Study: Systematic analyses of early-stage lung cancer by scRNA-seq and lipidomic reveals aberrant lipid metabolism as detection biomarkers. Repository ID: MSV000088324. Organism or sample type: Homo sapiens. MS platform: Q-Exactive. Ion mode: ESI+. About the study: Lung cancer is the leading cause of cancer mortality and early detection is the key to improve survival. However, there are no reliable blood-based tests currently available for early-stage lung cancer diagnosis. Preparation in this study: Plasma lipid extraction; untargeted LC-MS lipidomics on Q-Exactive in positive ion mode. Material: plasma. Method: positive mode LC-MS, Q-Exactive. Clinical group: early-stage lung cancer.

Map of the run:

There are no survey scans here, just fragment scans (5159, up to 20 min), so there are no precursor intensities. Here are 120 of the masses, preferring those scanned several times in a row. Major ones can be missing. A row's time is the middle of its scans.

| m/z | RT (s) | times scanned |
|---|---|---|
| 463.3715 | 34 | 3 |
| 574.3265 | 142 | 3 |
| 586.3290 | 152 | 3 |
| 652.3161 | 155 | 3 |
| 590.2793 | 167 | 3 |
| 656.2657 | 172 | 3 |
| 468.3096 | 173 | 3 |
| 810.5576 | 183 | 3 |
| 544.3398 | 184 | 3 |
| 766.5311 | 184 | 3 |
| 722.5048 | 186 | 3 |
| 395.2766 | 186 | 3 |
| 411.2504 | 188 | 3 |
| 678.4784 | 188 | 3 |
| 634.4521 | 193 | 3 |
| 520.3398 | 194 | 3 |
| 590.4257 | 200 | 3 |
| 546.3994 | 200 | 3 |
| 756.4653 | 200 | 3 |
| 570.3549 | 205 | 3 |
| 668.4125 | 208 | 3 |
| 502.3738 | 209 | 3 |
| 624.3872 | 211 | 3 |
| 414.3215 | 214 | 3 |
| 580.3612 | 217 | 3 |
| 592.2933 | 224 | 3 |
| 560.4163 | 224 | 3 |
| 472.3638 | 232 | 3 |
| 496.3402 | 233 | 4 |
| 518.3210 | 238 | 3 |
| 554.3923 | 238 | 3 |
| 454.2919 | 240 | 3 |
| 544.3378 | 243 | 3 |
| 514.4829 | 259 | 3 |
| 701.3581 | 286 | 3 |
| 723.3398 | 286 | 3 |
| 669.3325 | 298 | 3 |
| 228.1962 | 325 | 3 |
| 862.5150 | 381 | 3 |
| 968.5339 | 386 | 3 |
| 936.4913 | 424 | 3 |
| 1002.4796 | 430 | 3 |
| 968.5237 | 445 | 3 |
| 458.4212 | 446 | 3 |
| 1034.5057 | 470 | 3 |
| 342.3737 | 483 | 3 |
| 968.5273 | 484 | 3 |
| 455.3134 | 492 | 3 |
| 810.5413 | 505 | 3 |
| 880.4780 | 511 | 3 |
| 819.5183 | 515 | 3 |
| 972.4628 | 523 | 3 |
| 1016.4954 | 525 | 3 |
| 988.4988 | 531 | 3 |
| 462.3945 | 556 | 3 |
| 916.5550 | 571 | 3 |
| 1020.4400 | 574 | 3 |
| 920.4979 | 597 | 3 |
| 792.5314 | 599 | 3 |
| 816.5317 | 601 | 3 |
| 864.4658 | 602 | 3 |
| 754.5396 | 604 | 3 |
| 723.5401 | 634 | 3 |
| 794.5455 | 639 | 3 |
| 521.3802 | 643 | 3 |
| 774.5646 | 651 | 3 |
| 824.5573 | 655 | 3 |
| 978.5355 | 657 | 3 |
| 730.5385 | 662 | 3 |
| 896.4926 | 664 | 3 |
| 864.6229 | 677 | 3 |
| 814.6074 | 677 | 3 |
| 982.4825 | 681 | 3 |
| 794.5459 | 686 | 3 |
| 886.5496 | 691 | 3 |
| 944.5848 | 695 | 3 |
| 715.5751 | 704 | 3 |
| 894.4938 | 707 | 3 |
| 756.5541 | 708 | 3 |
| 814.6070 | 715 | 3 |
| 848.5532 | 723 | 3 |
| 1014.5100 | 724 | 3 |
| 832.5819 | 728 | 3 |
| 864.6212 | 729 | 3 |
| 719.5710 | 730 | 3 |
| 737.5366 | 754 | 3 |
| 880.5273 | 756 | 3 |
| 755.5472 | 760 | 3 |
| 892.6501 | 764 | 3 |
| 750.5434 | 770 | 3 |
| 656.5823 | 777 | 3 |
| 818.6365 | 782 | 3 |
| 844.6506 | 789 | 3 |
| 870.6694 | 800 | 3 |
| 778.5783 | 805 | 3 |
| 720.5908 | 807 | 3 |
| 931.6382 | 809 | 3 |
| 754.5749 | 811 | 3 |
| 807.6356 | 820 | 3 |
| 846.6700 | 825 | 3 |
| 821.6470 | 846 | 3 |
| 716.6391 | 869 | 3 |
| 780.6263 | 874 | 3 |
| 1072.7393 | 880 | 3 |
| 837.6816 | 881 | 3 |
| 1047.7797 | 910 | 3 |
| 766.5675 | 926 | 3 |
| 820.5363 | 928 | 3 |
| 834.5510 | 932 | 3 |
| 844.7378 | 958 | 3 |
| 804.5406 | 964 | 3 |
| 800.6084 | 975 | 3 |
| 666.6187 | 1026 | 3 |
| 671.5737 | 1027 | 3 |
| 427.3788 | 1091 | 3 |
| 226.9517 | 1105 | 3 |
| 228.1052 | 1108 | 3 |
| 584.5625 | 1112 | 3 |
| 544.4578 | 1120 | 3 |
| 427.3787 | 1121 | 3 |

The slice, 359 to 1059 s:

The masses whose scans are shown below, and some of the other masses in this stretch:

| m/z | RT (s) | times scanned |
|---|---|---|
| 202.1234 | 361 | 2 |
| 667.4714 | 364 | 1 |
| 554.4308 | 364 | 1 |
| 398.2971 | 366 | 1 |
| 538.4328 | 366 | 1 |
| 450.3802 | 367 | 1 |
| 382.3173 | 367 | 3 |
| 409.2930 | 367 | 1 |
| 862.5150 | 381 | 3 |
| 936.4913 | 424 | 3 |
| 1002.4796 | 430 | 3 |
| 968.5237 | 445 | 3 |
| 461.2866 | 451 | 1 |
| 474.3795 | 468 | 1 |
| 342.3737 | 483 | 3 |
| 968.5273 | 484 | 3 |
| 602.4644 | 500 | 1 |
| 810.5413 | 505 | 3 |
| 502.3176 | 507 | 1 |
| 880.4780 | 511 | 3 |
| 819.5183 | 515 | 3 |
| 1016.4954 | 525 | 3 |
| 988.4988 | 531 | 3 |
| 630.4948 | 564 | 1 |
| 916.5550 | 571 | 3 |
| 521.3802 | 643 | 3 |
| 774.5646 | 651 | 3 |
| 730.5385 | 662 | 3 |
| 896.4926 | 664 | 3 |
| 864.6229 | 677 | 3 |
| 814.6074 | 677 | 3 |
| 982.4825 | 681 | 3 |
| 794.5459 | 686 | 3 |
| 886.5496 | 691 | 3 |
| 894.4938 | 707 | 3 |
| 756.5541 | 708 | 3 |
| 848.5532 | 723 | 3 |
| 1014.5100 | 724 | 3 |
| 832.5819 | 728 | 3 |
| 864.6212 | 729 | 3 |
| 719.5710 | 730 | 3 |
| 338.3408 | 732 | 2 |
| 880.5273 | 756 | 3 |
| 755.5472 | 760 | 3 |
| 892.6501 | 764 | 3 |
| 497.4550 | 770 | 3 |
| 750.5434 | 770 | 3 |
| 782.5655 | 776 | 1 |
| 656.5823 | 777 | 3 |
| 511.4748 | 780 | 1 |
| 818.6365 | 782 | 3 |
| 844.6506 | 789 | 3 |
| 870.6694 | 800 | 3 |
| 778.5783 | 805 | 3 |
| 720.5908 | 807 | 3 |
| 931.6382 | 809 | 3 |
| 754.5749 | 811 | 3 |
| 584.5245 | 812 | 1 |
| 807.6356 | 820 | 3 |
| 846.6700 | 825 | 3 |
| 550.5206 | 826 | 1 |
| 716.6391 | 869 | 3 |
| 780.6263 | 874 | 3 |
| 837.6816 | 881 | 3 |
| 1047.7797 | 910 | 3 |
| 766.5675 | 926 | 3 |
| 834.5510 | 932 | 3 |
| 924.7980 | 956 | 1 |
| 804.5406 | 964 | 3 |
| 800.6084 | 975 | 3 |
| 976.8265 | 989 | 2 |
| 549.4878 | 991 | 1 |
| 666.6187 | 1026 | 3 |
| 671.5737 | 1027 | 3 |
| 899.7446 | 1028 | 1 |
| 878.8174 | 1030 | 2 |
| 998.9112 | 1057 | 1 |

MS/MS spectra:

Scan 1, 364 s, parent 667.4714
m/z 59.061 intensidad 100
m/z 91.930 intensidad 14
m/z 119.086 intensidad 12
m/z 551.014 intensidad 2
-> Best ion formula, uncertain: C40H63N2O6+. Another ion of the same compound would help confirm this. Confidence 0.53.

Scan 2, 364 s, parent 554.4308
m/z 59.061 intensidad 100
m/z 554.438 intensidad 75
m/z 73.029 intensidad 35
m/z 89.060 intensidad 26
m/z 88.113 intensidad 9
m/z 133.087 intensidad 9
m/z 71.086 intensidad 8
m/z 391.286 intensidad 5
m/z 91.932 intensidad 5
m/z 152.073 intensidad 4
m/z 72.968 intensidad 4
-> Tentative formulas, best first: C34H56N3O3+, score 0.16. Low-mass fragments fit 89.060 C4H9O2+, 88.113 C5H14N+, 73.029 C3H5O2+, 71.086 C5H11+, 59.061 C2H7N2+. Often a marker: 89.060 (polyethylene glycol unit); isomers are possible.

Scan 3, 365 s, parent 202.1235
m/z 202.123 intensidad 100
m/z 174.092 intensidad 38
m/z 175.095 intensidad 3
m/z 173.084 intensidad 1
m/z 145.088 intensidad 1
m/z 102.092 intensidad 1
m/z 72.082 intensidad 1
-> Tentatively 6-ethoxy-2,4-dimethylquinoline, CCOc1ccc2nc(C)cc(C)c2c1 (C13H15NO, [M+H]+). Confidence 0.66.
Candidates for C13H15NO [M+H]+, with the chance of each: 66% 6-ethoxy-2,4-dimethylquinoline, CCOc1ccc2nc(C)cc(C)c2c1; 34% other

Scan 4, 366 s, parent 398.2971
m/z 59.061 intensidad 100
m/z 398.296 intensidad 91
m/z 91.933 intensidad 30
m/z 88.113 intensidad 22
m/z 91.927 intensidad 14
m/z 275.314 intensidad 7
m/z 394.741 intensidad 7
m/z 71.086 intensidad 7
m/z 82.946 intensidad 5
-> Low-mass fragments fit 88.113 C5H14N+, 71.086 C5H11+, 59.061 C2H7N2+.

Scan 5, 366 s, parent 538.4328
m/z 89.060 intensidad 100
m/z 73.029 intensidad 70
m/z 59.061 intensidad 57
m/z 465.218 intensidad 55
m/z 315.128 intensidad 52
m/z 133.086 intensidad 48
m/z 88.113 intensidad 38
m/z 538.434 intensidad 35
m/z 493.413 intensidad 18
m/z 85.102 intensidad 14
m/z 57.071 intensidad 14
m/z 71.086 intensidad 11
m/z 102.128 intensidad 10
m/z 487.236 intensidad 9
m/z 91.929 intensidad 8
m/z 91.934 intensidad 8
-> Neutral losses: CH3NO to 493.413. Low-mass fragments fit 89.060 C4H9O2+, 88.113 C5H14N+, 85.102 C6H13+, 73.029 C3H5O2+, 59.061 C2H7N2+. Often a marker: 89.060 (polyethylene glycol unit); isomers are possible.

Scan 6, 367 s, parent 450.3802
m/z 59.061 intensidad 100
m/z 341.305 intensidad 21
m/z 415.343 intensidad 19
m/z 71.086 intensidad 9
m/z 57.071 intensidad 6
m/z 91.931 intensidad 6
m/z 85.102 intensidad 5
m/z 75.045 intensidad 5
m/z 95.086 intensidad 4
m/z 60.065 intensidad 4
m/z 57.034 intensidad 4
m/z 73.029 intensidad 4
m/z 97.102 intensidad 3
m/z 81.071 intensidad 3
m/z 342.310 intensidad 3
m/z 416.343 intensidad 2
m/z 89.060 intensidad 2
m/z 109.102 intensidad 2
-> Best ion formula, uncertain: C24H52NO6+. Some main peaks are unassigned, so the spectrum may be mixed.

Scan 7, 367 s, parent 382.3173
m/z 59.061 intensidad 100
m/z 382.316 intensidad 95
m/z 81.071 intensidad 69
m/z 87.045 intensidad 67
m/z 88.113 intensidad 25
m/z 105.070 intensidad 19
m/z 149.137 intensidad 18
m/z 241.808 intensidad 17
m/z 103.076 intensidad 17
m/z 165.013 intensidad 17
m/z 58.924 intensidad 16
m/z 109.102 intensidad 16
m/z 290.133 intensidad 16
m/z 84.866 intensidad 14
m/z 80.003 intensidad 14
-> Tentative formulas, best first: C20H40N5O2+, score 0.23. Low-mass fragments fit 105.070 C8H9+, 88.113 C5H14N+, 87.045 C4H7O2+, 81.071 C6H9+, 59.061 C2H7N2+.

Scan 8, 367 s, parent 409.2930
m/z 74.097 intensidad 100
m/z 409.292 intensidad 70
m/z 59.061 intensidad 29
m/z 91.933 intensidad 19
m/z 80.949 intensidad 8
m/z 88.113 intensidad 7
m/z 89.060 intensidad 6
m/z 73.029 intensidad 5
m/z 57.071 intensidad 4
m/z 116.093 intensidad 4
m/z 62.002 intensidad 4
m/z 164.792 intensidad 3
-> Tentative formulas, best first: C20H37N6O3+, score 0.09. Low-mass fragments fit 89.060 C4H9O2+, 88.113 C5H14N+, 74.097 C4H12N+, 59.061 C2H7N2+.

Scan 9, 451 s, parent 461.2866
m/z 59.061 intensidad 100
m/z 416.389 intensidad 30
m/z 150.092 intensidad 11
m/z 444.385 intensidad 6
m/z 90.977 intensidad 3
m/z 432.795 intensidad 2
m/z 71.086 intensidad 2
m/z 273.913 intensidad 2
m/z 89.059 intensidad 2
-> Tentative formulas, best first: C22H41N2O8+, score 0.10. Low-mass fragments fit 59.061 C2H7N2+.

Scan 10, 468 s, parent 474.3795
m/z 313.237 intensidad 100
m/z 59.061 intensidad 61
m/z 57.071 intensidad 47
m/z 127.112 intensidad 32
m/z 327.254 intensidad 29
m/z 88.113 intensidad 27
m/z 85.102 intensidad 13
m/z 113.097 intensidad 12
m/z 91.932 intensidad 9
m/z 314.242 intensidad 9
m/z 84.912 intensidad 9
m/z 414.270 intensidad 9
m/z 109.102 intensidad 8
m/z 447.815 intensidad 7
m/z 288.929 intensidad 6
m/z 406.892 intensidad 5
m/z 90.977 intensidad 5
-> Assigned ions: 327.254 C19H35O4+, 313.237 C18H33O4+, 127.112 C8H15O+, 57.071 C4H9+. Composition C26H52NO6+; not identified further. Confidence 1.00. Class: Glycerolipids.

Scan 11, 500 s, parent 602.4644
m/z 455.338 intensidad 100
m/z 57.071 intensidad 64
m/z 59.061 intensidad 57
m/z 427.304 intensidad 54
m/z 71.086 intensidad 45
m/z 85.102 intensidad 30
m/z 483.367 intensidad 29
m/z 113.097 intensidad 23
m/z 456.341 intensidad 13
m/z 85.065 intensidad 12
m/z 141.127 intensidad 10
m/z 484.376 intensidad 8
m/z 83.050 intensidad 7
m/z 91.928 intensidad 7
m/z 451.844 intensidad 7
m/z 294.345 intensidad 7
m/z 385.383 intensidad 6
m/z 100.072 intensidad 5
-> C33H64NO8+; most likely C33H60O8 as [M+NH4]+. No structure assigned. Confidence 0.96.
Candidates for C33H60O8 [M+NH4]+, with the chance of each: 10% CCCCCCCCC(=O)OCC(COC(=O)CCCC)(COC(=O)CCCCCC)COC(=O)CCCCCC (in silico); 3% CCCCCCCCC(=O)OCC(COC(=O)CCCC)(COC(=O)CCCC)COC(=O)CCCCCCCC; 3% CCCCCCC(=O)OCC(COC(=O)CCCCCC)(COC(=O)CCCCCC)COC(=O)CCCCCC; 84% other

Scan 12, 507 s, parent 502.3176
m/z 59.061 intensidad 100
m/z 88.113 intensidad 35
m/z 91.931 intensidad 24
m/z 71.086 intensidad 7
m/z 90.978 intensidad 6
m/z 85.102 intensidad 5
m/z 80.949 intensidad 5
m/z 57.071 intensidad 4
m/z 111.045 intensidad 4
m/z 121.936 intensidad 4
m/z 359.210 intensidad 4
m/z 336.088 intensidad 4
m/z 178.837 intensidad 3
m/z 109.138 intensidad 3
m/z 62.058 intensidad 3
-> Low-mass fragments fit 88.113 C5H14N+, 85.102 C6H13+, 71.086 C5H11+, 59.061 C2H7N2+.

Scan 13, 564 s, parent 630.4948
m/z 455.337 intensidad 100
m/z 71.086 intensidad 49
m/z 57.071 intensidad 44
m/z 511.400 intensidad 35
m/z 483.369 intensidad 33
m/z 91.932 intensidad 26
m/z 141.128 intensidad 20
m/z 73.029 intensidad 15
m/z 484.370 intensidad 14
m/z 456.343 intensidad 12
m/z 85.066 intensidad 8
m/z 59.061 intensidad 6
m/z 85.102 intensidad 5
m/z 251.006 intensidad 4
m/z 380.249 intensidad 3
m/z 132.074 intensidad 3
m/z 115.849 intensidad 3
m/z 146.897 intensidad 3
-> Fragment formulas: 511.400 C30H55O6+, 455.337 C26H47O6+, 71.086 C5H11+, 57.071 C4H9+. C35H68NO8+; most likely C35H64O8 as [M+NH4]+. No structure assigned. Confidence 0.98.
Candidates for C35H64O8 [M+NH4]+, with the chance of each: 17% CCCCCCCCC(=O)OCC(COC(=O)CCCC)(COC(=O)CCCCCC)COC(=O)CCCCCCCC (in silico); 83% other

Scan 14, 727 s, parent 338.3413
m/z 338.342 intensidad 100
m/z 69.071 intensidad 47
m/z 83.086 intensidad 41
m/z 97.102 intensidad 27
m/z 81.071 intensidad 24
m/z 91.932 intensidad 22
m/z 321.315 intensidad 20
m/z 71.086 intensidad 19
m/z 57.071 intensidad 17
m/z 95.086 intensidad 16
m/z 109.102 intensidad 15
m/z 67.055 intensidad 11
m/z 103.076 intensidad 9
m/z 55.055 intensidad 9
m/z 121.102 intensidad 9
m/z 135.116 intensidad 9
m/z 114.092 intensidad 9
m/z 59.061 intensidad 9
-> Lipid FA 22:1 amide (C22H43NO, [M+H]+); chains and positions are not fixed. Confidence 0.92.

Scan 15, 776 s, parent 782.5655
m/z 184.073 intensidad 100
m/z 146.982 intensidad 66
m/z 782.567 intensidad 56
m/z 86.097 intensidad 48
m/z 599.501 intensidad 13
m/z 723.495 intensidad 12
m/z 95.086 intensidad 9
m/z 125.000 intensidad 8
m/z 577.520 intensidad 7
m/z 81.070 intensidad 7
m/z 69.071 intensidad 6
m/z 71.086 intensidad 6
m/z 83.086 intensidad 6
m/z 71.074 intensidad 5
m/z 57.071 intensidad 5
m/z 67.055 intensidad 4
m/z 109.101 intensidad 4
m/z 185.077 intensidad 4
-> Assigned product ions: 723.495 C39H73NaO8P+, 146.982 C2H5NaO4P+, 95.086 C7H11+, 86.097 C5H12N+, 81.070 C6H9+, 69.071 C5H9+. Composition C42H82NNaO8P+; not identified further. Confidence 0.95. Class: Glycerophospholipids.

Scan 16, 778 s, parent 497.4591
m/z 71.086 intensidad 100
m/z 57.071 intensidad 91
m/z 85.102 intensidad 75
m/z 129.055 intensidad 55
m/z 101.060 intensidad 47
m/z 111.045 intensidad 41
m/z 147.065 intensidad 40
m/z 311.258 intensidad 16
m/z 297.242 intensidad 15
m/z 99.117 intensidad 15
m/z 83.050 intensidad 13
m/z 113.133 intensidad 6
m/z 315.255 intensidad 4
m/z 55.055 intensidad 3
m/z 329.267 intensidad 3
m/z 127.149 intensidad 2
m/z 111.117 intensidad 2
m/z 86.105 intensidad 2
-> Composition C31H61O4+; not identified further. Confidence 0.99. Class: Fatty Acyls.

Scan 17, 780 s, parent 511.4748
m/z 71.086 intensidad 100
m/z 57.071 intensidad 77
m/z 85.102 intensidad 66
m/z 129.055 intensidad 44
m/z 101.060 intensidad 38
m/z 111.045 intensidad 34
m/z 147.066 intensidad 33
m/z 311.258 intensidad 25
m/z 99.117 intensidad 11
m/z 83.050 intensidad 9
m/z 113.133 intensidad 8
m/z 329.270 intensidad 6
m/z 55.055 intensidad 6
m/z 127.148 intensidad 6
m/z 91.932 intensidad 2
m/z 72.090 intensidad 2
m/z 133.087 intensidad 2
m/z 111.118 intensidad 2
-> Assigned ions: 85.102 C6H13+, 71.086 C5H11+, 57.071 C4H9+. Composition C32H63O4+; not identified further. Confidence 0.99. Class: Fatty Acyls.

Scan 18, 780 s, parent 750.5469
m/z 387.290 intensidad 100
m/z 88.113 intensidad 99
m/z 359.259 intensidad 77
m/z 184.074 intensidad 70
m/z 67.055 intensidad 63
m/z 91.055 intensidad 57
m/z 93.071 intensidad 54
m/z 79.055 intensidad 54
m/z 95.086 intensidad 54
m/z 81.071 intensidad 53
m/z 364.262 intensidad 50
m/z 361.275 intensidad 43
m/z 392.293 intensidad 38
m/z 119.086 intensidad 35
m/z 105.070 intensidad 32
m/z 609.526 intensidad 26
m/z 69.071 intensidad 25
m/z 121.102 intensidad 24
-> Composition C43H77NO7P+; not identified further. Confidence 0.91. Class: Glycerophospholipids.

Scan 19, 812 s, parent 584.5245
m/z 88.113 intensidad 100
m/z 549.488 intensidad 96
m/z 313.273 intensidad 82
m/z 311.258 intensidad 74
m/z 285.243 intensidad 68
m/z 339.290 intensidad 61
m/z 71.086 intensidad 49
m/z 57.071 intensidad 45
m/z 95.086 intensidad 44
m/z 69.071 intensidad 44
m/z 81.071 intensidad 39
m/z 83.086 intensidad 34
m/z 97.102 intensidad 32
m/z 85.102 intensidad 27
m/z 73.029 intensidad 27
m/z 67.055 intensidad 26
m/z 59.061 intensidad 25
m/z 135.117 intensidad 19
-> Assigned ions: 549.488 C35H65O4+, 313.273 C19H37O3+, 311.258 C19H35O3+, 285.243 C17H33O3+. Composition C35H70NO5+; not identified further. Confidence 1.00. Class: Glycerolipids.

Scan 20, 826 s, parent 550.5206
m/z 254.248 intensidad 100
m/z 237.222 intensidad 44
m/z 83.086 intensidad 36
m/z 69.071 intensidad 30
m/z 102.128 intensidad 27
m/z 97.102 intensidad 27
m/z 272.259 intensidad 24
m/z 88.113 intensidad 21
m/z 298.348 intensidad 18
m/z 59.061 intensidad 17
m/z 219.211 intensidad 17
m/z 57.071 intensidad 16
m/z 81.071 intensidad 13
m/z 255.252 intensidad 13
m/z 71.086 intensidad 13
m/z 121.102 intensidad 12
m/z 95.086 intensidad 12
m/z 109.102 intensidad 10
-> Best ion formula, uncertain: C35H68NO3+. Confidence 0.59.

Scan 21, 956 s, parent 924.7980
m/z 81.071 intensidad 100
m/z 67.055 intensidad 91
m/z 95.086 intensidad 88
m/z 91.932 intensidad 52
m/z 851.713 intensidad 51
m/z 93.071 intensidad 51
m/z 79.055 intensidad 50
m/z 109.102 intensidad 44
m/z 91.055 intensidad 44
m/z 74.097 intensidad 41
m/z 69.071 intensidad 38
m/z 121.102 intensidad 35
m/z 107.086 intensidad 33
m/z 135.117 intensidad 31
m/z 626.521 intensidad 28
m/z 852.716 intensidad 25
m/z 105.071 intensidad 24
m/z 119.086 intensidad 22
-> Composition C57H107NNaO6+; not identified further. Another ion of the same compound would help confirm this. Confidence 0.98.

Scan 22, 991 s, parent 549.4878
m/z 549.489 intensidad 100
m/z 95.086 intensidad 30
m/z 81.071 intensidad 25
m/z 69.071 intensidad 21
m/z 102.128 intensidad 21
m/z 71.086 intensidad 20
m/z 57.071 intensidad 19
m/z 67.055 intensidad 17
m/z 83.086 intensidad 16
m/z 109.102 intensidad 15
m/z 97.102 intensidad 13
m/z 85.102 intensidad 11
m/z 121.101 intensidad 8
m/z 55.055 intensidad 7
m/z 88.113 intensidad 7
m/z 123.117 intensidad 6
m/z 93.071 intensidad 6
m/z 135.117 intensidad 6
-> Composition C35H65O4+; not identified further. Confidence 1.00. Class: Glycerolipids.

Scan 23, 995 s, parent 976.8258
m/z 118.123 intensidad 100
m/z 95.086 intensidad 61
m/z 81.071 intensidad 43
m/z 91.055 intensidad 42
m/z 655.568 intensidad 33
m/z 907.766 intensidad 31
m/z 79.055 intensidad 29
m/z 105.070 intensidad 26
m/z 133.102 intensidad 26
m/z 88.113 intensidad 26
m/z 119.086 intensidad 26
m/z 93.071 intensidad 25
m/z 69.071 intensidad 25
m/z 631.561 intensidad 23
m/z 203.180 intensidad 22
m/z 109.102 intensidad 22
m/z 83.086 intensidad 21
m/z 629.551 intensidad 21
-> Composition C63H110NO6+; not identified further. Confidence 0.99. Class: Glycerolipids.

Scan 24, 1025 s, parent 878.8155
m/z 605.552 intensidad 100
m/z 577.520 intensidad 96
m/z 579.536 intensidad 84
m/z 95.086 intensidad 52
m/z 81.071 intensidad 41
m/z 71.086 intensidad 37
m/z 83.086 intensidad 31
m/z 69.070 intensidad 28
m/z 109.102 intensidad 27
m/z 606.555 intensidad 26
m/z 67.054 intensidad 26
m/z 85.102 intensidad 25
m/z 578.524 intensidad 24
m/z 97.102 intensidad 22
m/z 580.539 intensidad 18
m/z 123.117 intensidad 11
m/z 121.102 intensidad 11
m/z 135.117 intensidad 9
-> Fragment formulas: 605.552 C39H73O4+, 579.536 C37H71O4+, 577.520 C37H69O4+. Lipid: TG 52:1 (C55H104O6, [M+NH4]+).

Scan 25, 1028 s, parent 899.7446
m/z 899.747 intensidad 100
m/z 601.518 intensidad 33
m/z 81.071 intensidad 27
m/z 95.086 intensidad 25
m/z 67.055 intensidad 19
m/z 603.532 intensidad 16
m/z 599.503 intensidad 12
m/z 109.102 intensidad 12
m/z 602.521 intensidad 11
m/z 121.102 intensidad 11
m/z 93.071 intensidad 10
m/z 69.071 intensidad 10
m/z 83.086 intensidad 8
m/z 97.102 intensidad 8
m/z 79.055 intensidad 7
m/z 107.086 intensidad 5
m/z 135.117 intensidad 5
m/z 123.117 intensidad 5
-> Comes out with scan 24, and the two masses fit one molecule, C55H104O6, as [M+NH4]+ there and [M+K]+ here. That would make the ion C55H104KO6+.

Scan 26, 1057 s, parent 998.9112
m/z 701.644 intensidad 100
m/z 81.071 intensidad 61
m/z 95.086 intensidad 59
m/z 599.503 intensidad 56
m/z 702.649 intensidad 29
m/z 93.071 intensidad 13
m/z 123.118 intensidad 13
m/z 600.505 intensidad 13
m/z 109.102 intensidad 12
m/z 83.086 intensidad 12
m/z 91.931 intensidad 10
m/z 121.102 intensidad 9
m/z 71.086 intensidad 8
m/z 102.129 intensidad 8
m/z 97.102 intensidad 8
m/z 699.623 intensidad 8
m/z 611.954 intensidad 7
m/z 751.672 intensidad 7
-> Assigned ions: 701.644 C46H85O4+, 81.071 C6H9+. triacylglycerol; TG 61:4; C64H116O6; [M+NH4]+.

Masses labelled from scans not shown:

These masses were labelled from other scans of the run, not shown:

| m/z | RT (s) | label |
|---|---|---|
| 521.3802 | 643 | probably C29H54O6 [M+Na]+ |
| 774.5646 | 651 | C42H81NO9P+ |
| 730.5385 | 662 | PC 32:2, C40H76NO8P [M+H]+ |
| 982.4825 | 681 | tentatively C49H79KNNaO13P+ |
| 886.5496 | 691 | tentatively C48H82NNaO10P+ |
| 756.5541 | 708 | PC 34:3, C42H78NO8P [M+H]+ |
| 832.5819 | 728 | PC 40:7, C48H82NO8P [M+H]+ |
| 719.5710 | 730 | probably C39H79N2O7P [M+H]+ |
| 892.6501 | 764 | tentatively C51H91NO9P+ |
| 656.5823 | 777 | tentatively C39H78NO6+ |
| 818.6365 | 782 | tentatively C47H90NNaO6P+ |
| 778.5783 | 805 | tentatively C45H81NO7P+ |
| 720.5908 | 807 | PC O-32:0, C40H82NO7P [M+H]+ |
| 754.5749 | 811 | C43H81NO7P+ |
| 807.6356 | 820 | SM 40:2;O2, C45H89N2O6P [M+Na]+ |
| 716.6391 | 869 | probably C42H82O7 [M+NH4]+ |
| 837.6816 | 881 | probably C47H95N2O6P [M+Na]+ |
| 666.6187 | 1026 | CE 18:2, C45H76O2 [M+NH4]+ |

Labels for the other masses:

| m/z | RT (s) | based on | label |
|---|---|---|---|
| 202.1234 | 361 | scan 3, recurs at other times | tentatively 6-ethoxy-2,4-dimethylquinoline, C13H15NO [M+H]+ (perhaps background, or a peak's tail) |
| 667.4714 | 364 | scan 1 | tentatively C40H63N2O6+ |
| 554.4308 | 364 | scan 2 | no label |
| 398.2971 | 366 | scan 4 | no label |
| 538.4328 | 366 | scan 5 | no label |
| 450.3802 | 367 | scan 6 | tentatively C24H52NO6+ (the spectrum may be mixed) |
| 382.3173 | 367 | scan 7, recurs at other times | no label (perhaps background, or a peak's tail) |
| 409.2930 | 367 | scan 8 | no label |
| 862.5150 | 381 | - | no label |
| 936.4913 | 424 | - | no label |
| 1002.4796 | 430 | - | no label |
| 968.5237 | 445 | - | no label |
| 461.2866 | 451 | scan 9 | no label |
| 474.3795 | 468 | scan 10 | C26H52NO6+ |
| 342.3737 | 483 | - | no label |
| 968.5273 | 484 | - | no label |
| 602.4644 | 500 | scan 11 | probably C33H60O8 [M+NH4]+ |
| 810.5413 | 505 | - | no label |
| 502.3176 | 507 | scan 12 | no label |
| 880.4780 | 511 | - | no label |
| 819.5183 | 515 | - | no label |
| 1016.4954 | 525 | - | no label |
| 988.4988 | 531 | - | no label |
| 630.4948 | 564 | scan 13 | probably C35H64O8 [M+NH4]+ |
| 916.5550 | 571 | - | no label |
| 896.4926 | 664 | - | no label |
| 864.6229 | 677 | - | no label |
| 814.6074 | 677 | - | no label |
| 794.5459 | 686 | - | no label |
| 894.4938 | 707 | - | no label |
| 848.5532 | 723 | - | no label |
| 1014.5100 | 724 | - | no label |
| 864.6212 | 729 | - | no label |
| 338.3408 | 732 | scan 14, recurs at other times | FA 22:1 amide, C22H43NO [M+H]+, usually a lab contaminant (perhaps background, or a peak's tail) |
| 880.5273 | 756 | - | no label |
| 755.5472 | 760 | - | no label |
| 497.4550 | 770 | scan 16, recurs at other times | C31H61O4+ (perhaps background, or a peak's tail) |
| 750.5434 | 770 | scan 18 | C43H77NO7P+ |
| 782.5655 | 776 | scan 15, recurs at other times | C42H82NNaO8P+ (perhaps background, or a peak's tail) |
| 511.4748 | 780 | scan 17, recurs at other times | C32H63O4+ (perhaps background, or a peak's tail) |
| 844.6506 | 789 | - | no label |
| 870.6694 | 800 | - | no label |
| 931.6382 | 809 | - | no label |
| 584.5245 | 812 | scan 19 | C35H70NO5+ |
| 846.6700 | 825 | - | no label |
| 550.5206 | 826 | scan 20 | tentatively C35H68NO3+ |
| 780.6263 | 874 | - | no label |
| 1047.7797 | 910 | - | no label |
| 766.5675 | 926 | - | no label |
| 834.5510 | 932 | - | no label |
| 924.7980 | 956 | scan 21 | probably C57H107NNaO6+ |
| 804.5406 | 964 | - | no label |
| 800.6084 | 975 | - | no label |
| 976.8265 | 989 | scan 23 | C63H110NO6+ |
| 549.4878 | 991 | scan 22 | C35H65O4+ |
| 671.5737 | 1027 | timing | probably [M+Na]+ of the molecule that gives 666.6187 (CE 18:2) |
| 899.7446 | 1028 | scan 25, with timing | probably [M+K]+ of the molecule that gives 878.8174 (TG 52:1) |
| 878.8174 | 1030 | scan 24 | TG 52:1, C55H104O6 [M+NH4]+ |
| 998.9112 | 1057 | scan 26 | TG 61:4, C64H116O6 [M+NH4]+ |

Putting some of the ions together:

- At 1026 s, 2 masses probably come from one molecule, CE 18:2 (C45H76O2): 666.6187 [M+NH4]+ and 671.5737 [M+Na]+.
- At 1030 s, 2 masses probably come from one molecule, TG 52:1 (C55H104O6): 878.8174 [M+NH4]+ and 899.7446 [M+K]+.